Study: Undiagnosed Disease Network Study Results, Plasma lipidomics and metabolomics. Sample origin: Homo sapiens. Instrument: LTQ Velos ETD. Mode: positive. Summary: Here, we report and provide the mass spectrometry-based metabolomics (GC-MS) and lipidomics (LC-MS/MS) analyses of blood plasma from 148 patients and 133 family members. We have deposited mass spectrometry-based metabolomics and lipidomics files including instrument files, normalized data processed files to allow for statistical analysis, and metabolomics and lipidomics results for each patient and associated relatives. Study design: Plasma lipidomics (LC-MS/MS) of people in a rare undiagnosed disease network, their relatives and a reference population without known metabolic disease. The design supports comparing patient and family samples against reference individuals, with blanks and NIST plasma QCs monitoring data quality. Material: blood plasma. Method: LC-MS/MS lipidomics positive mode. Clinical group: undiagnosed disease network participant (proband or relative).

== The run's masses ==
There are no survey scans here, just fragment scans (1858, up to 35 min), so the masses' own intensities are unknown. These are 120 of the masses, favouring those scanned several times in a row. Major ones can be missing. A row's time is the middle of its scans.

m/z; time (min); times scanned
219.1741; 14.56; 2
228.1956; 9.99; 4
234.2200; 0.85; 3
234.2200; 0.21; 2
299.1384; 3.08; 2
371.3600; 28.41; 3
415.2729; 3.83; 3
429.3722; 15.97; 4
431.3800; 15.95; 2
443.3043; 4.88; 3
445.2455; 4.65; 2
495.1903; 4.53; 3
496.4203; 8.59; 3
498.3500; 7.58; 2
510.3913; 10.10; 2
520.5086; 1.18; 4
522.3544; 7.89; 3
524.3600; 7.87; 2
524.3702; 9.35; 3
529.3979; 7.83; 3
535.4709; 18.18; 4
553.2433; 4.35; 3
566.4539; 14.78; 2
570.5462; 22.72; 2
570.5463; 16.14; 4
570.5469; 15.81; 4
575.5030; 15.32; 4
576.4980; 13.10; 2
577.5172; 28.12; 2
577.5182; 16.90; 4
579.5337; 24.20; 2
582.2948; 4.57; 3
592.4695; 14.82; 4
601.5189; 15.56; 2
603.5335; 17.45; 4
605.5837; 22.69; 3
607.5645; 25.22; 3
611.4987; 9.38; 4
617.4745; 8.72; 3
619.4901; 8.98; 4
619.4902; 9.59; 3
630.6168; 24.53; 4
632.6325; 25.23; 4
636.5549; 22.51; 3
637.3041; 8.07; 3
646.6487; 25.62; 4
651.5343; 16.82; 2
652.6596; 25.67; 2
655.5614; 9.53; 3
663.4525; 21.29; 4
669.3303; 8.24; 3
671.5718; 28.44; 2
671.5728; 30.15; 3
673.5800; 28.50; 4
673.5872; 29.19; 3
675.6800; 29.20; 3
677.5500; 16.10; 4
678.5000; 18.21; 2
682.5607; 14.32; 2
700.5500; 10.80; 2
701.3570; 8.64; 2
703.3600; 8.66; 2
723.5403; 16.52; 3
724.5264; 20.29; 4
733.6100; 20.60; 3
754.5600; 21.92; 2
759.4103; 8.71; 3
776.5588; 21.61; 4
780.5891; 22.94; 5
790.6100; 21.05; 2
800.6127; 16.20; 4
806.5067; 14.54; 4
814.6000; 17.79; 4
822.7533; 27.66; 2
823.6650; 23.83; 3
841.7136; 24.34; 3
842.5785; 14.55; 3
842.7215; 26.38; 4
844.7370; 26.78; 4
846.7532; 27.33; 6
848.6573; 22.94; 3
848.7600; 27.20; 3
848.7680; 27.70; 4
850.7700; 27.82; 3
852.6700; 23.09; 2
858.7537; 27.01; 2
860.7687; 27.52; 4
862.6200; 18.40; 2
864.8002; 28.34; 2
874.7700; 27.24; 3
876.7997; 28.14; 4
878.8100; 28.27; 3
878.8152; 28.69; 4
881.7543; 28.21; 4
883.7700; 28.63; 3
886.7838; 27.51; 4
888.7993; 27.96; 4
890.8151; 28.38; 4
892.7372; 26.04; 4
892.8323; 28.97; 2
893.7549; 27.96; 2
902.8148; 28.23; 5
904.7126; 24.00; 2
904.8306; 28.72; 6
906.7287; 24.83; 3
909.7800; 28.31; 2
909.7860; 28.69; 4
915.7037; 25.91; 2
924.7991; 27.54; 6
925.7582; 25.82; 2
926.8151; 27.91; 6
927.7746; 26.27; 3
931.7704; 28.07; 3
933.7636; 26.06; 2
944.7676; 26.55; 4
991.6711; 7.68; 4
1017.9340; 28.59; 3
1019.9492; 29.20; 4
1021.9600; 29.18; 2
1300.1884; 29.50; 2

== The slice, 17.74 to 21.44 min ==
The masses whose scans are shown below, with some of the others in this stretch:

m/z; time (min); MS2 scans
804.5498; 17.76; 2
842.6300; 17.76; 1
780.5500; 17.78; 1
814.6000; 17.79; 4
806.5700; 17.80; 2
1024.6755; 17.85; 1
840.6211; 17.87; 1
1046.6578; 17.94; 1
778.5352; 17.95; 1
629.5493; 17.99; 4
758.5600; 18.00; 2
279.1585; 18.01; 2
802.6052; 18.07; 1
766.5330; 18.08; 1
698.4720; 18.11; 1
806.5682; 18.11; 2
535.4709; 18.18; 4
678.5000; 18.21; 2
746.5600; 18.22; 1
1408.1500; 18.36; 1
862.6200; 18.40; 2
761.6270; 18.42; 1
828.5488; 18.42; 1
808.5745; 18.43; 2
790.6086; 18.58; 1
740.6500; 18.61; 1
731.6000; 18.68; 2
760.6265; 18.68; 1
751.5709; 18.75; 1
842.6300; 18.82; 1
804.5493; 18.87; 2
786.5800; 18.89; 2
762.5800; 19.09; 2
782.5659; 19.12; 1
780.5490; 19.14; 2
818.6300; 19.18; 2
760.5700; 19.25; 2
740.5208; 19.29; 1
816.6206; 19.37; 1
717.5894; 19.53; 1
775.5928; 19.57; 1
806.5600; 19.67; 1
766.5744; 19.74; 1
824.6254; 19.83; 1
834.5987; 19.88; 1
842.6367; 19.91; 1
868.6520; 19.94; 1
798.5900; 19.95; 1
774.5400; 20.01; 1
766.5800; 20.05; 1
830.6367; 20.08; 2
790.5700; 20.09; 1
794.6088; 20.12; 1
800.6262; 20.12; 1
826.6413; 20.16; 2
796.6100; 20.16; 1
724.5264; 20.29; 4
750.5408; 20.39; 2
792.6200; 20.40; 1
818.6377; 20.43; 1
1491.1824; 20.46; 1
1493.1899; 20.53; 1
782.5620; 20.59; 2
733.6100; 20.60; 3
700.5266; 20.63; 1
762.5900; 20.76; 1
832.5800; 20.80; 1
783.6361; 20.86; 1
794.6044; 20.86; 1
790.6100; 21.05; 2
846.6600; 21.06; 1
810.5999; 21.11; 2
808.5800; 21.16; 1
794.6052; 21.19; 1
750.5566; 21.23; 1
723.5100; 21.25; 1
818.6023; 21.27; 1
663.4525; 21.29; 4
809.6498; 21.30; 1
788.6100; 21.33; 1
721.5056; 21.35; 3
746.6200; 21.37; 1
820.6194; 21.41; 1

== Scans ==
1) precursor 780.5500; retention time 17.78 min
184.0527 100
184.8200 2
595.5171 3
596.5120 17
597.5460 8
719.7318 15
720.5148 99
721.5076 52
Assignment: Ion formula probably C44H79NO8P+. This scan alone may not settle the call.

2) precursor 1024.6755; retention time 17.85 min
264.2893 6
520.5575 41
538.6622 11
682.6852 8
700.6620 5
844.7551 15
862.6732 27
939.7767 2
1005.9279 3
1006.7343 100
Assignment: Ion formula probably C52H98NO18+. This scan alone may not settle the call. Much of the strong signal is not assigned to this ion.

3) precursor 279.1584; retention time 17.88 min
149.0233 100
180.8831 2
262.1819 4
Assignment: Ion C16H23O4+, likely [M+H]+ of C16H22O4; structure open. (p = 0.89). Class: Benzene and substituted derivatives.
Possible structures for C16H22O4 [M+H]+ (probability):
  Diisobutyl phthalate, CC(C)COC(=O)c1ccccc1C(=O)OCC(C)C: 29%
  Dibutyl phthalate, CCCCOC(=O)c1ccccc1C(=O)OCCCC: 7%
  Octyl hydrogen phthalate, CCCCCCCCOC(=O)c1ccccc1C(=O)O: 5%
  MEHP, CCCCC(CC)COC(=O)c1ccccc1C(=O)O: 5%
  none of these: 54%
Assigned peaks:
  149.0233: C8H5O3+ (C8H18O lost)

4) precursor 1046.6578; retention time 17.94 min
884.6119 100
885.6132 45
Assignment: Ion formula probably C52H97NNaO18+. Another ion of the same compound would help confirm this. (p = 0.69).
Assigned peaks:
  884.6119: C48H86NO13+

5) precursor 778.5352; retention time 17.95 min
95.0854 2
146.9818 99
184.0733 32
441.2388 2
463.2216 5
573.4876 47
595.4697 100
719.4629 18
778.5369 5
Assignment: Ion formula probably C42H78NNaO8P+. (p = 0.51). Class: Glycerophospholipids.
Assigned peaks:
  146.9818: C2H5NaO4P+
  463.2216: C23H37NaO6P+
  573.4876: C37H65O4+
  719.4629: C39H69NaO8P+ (C3H9N lost)
  778.5369: C42H78NNaO8P+ precursor

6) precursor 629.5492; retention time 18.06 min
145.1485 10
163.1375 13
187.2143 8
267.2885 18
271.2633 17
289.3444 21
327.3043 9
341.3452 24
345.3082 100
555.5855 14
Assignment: Ion formula probably C41H73O4+. Much of the strong signal is not assigned to this ion.

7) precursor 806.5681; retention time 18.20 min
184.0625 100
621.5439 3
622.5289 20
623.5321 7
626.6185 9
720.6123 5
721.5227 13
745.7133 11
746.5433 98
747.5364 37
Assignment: Ion formula probably C46H81NO8P+. This scan alone may not settle the call.

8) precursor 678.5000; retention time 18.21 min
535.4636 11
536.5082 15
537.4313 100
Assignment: Likely inorganic or metal-containing ion. This scan alone may not settle the call. (p = 0.78)

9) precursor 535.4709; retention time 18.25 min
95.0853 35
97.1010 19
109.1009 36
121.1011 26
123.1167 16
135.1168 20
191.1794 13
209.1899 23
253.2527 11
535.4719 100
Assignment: The ion is C34H63O4+. (p = 0.95). Class: Glycerolipids.
Assigned peaks:
  95.0853: C7H11+
  97.1010: C7H13+
  109.1009: C8H13+
  121.1011: C9H13+
  123.1167: C9H15+
  135.1168: C10H15+
  191.1794: C14H23+
  209.1899: C14H25O+
  253.2527: C17H33O+
  535.4719: C34H63O4+ precursor

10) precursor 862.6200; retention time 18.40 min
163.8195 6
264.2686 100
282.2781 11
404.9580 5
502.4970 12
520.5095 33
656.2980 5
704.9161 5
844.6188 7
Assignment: [M+H]+ of C46H87NO13. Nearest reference: Hex2Cer 18:1;O2/16:0; the fit is partial. Double-bond positions are not determined. Belongs to dihexosylceramide.
Assigned peaks:
  264.2686: C18H34N+
  282.2781: C18H36NO+
  502.4970: C34H64NO+
  520.5095: C34H66NO2+

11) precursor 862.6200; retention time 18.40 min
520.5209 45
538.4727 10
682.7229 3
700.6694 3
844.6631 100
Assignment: The ion is C46H88NO13+. This scan alone may not settle the call. Much of the strong signal is not assigned to this ion.

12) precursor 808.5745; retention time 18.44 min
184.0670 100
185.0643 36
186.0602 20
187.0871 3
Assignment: Ion formula probably C46H81NO8P+. What was isolated is the M+2 isotope of that ion.

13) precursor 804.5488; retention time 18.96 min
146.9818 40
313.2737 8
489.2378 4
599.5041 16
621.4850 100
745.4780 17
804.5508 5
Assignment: Ion C44H80NNaO8P+, likely [M+Na]+ of C44H80NO8P; structure open. (p = 0.95). Class: Glycerophospholipids.
Assigned peaks:
  146.9818: C2H5NaO4P+
  313.2737: C19H37O3+
  489.2378: C25H39NaO6P+
  599.5041: C39H67O4+
  745.4780: C41H71NaO8P+ (C3H9N lost)
  804.5508: C44H80NNaO8P+ precursor

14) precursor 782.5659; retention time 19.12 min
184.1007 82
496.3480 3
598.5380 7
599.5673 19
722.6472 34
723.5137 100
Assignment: Ion formula probably C42H82NNaO8P+.

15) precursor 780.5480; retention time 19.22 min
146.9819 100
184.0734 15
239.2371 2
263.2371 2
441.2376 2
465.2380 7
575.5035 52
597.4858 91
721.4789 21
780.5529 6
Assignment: Ion C42H80NNaO8P+, likely [M+Na]+ of C42H80NO8P; structure open. (p = 0.83). Class: Glycerophospholipids.
Assigned peaks:
  146.9819: C2H5NaO4P+
  465.2380: C23H39NaO6P+
  575.5035: C37H67O4+
  721.4789: C39H71NaO8P+ (C3H9N lost)
  780.5529: C42H80NNaO8P+ precursor

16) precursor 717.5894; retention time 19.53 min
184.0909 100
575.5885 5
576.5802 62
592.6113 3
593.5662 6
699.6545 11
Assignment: Ion formula probably C40H82N2O6P+. This scan alone may not settle the call. Much of the strong signal is not assigned to this ion.

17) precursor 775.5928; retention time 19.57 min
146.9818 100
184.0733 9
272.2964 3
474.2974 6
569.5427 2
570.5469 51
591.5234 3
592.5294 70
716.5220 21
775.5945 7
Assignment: Ion formula probably C42H84N2O8P+. This scan alone may not settle the call. (p = 0.78).
Assigned peaks:
  184.0733: C5H15NO4P+
  474.2974: C24H45NO6P+
  570.5469: C35H72NO4+
  592.5294: C37H70NO4+ (C5H14NO4P lost)
  716.5220: C39H75NO8P+ (C3H9N lost)
  775.5945: C42H84N2O8P+ precursor

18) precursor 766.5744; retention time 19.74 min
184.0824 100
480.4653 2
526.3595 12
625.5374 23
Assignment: Ion formula probably C44H81NO7P+. This scan alone may not settle the call.

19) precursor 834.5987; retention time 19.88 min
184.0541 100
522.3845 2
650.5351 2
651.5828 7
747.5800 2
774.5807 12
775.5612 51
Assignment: Ion formula probably C48H85NO8P+. This scan alone may not settle the call. Much of the strong signal is not assigned to this ion.

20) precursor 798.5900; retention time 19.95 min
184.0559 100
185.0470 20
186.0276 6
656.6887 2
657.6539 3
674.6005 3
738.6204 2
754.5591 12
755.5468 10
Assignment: Ion formula probably C45H83NO8P+. What was isolated is the M+2 isotope of that ion.

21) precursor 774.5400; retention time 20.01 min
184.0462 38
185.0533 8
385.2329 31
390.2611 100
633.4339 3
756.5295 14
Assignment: Ion formula probably C45H77NO7P+. This scan alone may not settle the call.

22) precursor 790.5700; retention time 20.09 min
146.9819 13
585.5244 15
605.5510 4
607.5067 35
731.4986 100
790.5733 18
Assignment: Ion C44H82NNaO7P+, likely [M+Na]+ of C44H82NO7P; structure open. (p = 0.77). Class: Glycerophospholipids.
Assigned peaks:
  146.9819: C2H5NaO4P+
  585.5244: C39H69O3+
  605.5510: C39H73O4+ (C5H9NNaO3P lost)
  731.4986: C41H73NaO7P+ (C3H9N lost)
  790.5733: C44H82NNaO7P+ precursor

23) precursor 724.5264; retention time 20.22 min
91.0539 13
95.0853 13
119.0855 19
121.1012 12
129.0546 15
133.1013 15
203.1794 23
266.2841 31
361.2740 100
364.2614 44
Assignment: The ion is C41H75NO7P+. (p = 1.00). Class: Glycerophospholipids.
Assigned peaks:
  91.0539: C7H7+
  95.0853: C7H11+
  119.0855: C9H11+
  121.1012: C9H13+
  129.0546: C6H9O3+
  133.1013: C10H13+
  203.1794: C15H23+
  266.2841: C18H36N+
  361.2740: C23H37O3+
  364.2614: C18H39NO4P+

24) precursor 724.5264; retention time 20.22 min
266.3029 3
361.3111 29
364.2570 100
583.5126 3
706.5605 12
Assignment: The ion is C41H75NO7P+. This scan alone may not settle the call. Much of the strong signal is not assigned to this ion.

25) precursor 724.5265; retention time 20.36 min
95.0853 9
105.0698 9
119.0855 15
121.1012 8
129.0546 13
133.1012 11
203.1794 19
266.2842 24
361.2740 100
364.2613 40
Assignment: The ion is C41H75NO7P+. (p = 1.00). Class: Glycerophospholipids.
Assigned peaks:
  95.0853: C7H11+
  105.0698: C8H9+
  119.0855: C9H11+
  121.1012: C9H13+
  129.0546: C6H9O3+
  133.1012: C10H13+
  203.1794: C15H23+
  266.2842: C18H36N+
  361.2740: C23H37O3+
  364.2613: C18H39NO4P+

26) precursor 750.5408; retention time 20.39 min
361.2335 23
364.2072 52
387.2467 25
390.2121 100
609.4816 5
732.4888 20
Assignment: The ion is C43H77NO7P+. (p = 0.90). Class: Glycerophospholipids. This scan alone may not settle the call.
Assigned peaks:
  364.2072: C27H26N+

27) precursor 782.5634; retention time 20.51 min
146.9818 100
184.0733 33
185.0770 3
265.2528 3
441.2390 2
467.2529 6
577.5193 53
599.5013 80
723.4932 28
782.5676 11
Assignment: Lipid PC 34:1 (C42H82NO8P, [M+Na]+); chains and positions are not fixed. (p = 0.97).
Assigned peaks:
  146.9818: C2H5NaO4P+
  467.2529: C23H41NaO6P+
  577.5193: C37H69O4+
  723.4932: C39H73NaO8P+ (C3H9N lost)
  782.5676: C42H82NNaO8P+ precursor

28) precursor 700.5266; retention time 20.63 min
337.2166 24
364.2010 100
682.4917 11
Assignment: A weak lead: PE 34:1, C39H76NO8P, [M+H-H2O]+. (p = 0.68).
Assigned peaks:
  337.2166: C23H29O2+
  682.4917: C39H71O7P+•

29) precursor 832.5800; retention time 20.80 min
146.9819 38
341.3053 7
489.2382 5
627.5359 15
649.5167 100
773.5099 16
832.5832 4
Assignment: A weak lead: PC 38:4, C46H84NO8P, [M+Na]+. (p = 0.50).
Assigned peaks:
  146.9819: C2H5NaO4P+
  341.3053: C21H41O3+
  489.2382: C25H39NaO6P+
  627.5359: C41H71O4+
  773.5099: C43H75NaO8P+ (C3H9N lost)
  832.5832: C46H84NNaO8P+ precursor

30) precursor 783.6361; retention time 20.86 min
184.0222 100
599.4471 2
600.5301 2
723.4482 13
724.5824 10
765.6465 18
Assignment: Ion formula probably C45H88N2O6P+. This scan alone may not settle the call.

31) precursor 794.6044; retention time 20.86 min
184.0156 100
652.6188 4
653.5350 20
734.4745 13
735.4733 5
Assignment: A weak lead: PC 38:3, C46H86NO8P, [M+H-H2O]+. This scan alone may not settle the call. (p = 0.67).
Assigned peaks:
  184.0156: C7H7NO3P+

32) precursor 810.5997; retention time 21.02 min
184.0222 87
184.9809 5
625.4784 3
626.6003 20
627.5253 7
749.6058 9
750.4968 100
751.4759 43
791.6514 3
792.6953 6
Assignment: Ion formula probably C46H85NO8P+. This scan alone may not settle the call. Much of the strong signal is not assigned to this ion.

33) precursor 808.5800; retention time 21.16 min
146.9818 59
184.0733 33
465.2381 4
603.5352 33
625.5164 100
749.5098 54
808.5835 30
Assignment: Ion formula probably C44H84NNaO8P+. (p = 0.64). Class: Glycerophospholipids.
Assigned peaks:
  146.9818: C2H5NaO4P+
  465.2381: C23H39NaO6P+
  603.5352: C39H71O4+
  749.5098: C41H75NaO8P+ (C3H9N lost)
  808.5835: C44H84NNaO8P+ precursor

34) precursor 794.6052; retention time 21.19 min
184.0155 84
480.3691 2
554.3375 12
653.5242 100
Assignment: Ion C46H85NO7P+, likely [M+H]+ of C46H84NO7P; structure open. (p = 0.75). Class: Glycerophospholipids. This scan alone may not settle the call.
Assigned peaks:
  184.0155: C7H7NO3P+
  554.3375: C30H51O7P+•
  653.5242: C39H74O5P+ (C7H11NO2 lost)

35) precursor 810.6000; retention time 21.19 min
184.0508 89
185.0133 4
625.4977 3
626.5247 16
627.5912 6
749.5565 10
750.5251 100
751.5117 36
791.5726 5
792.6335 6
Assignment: Ion formula probably C46H85NO8P+.

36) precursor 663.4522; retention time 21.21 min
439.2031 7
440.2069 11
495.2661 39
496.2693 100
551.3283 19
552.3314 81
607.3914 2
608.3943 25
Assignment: Likely Tris(2,4-di-tert-butylphenyl)phosphate, CC(C)(C)c1ccc(OP(=O)(Oc2ccc(C(C)(C)C)cc2C(C)(C)C)Oc2ccc(C(C)(C)C)cc2C(C)(C)C)c(C(C)(C)C)c1 (C42H63O4P, [M+H]+).

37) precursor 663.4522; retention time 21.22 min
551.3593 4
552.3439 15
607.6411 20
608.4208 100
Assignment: The ion is C42H64O4P+. This scan alone may not settle the call.

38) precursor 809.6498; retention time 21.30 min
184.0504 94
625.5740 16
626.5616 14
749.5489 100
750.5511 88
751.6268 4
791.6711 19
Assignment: Ion formula probably C47H90N2O6P+. This scan alone may not settle the call. Much of the strong signal is not assigned to this ion.

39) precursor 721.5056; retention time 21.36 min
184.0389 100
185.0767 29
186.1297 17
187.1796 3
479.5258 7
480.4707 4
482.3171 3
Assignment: Ion formula probably C38H73O12+. This scan alone may not settle the call. Much of the strong signal is not assigned to this ion.

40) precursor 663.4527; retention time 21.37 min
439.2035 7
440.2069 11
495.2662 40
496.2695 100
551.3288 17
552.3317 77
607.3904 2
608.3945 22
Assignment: Likely Tris(2,4-di-tert-butylphenyl)phosphate, CC(C)(C)c1ccc(OP(=O)(Oc2ccc(C(C)(C)C)cc2C(C)(C)C)Oc2ccc(C(C)(C)C)cc2C(C)(C)C)c(C(C)(C)C)c1 (C42H63O4P, [M+H]+).

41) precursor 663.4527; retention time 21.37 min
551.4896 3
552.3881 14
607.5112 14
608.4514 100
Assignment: The ion is C42H64O4P+. This scan alone may not settle the call. Much of the strong signal is not assigned to this ion.

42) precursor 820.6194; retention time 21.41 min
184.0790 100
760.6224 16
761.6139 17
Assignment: Ion formula probably C48H87NO7P+. This scan alone may not settle the call. Much of the strong signal is not assigned to this ion.

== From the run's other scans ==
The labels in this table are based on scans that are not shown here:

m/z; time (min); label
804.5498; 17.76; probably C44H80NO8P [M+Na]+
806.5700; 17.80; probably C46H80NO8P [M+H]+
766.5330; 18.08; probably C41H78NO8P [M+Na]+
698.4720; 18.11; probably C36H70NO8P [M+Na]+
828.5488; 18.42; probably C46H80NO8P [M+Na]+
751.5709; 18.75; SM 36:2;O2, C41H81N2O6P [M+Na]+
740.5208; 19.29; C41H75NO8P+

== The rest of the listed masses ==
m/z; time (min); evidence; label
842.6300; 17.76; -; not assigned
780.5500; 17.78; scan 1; tentatively C44H79NO8P+
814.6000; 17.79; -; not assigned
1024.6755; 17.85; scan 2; tentatively C52H98NO18+ (the spectrum may be mixed)
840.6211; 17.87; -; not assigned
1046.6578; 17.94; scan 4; tentatively C52H97NNaO18+
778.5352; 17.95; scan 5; tentatively C42H78NNaO8P+
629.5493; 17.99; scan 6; tentatively C41H73O4+ (the spectrum may be mixed)
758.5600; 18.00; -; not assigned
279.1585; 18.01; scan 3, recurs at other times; probably C16H22O4 [M+H]+ (perhaps background, or a peak's tail)
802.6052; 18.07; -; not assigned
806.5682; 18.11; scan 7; tentatively C46H81NO8P+
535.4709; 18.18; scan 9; C34H63O4+
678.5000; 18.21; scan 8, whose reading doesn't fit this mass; not assigned
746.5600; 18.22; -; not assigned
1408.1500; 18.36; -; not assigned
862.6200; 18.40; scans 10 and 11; tentatively Hex2Cer 18:1;O2/16:0 or an isomer, C46H87NO13 [M+H]+
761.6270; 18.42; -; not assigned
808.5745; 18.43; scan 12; perhaps an isotope peak of C46H81NO8P+
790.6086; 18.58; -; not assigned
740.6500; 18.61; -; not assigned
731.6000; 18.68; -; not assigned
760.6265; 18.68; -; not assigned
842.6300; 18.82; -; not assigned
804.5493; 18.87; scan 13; probably C44H80NO8P [M+Na]+
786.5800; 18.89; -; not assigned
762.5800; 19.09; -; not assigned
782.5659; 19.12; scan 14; tentatively C42H82NNaO8P+
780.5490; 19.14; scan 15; probably C42H80NO8P [M+Na]+
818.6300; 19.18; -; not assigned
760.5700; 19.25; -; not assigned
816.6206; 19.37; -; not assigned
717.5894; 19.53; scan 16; tentatively C40H82N2O6P+ (the spectrum may be mixed)
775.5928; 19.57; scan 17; tentatively C42H84N2O8P+
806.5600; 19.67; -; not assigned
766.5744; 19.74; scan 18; tentatively C44H81NO7P+
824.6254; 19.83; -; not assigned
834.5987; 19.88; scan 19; tentatively C48H85NO8P+ (the spectrum may be mixed)
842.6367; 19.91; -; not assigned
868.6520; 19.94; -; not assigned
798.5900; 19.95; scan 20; perhaps an isotope peak of C45H83NO8P+
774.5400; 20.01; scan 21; tentatively C45H77NO7P+
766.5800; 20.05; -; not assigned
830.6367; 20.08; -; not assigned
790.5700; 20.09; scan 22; probably C44H82NO7P [M+Na]+
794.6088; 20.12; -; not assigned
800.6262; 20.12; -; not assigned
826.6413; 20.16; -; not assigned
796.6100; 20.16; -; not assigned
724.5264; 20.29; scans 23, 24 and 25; C41H75NO7P+
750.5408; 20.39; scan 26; probably C43H77NO7P+
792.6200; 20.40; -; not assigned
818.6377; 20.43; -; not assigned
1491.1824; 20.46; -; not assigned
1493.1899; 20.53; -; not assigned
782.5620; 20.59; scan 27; PC 34:1, C42H82NO8P [M+Na]+
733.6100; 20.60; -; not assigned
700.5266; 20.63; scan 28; tentatively PE 34:1, C39H76NO8P [M+H-H2O]+
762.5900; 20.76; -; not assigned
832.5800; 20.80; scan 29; tentatively PC 38:4, C46H84NO8P [M+Na]+
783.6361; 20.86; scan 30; tentatively C45H88N2O6P+
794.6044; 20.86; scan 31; tentatively PC 38:3, C46H86NO8P [M+H-H2O]+
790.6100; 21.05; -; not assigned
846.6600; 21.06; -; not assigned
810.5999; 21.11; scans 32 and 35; tentatively C46H85NO8P+ (the spectrum may be mixed)
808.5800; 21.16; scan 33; tentatively C44H84NNaO8P+
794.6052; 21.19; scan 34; probably C46H84NO7P [M+H]+
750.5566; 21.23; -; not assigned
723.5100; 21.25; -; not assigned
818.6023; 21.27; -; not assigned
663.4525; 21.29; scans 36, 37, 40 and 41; likely Tris(2,4-di-tert-butylphenyl)phosphate, C42H63O4P [M+H]+, usually a lab contaminant
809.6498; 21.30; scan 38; tentatively C47H90N2O6P+ (the spectrum may be mixed)
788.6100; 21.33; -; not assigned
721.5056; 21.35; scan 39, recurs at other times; tentatively C38H73O12+ (the spectrum may be mixed) (perhaps background, or a peak's tail)
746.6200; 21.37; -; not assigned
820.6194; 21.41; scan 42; tentatively C48H87NO7P+ (the spectrum may be mixed)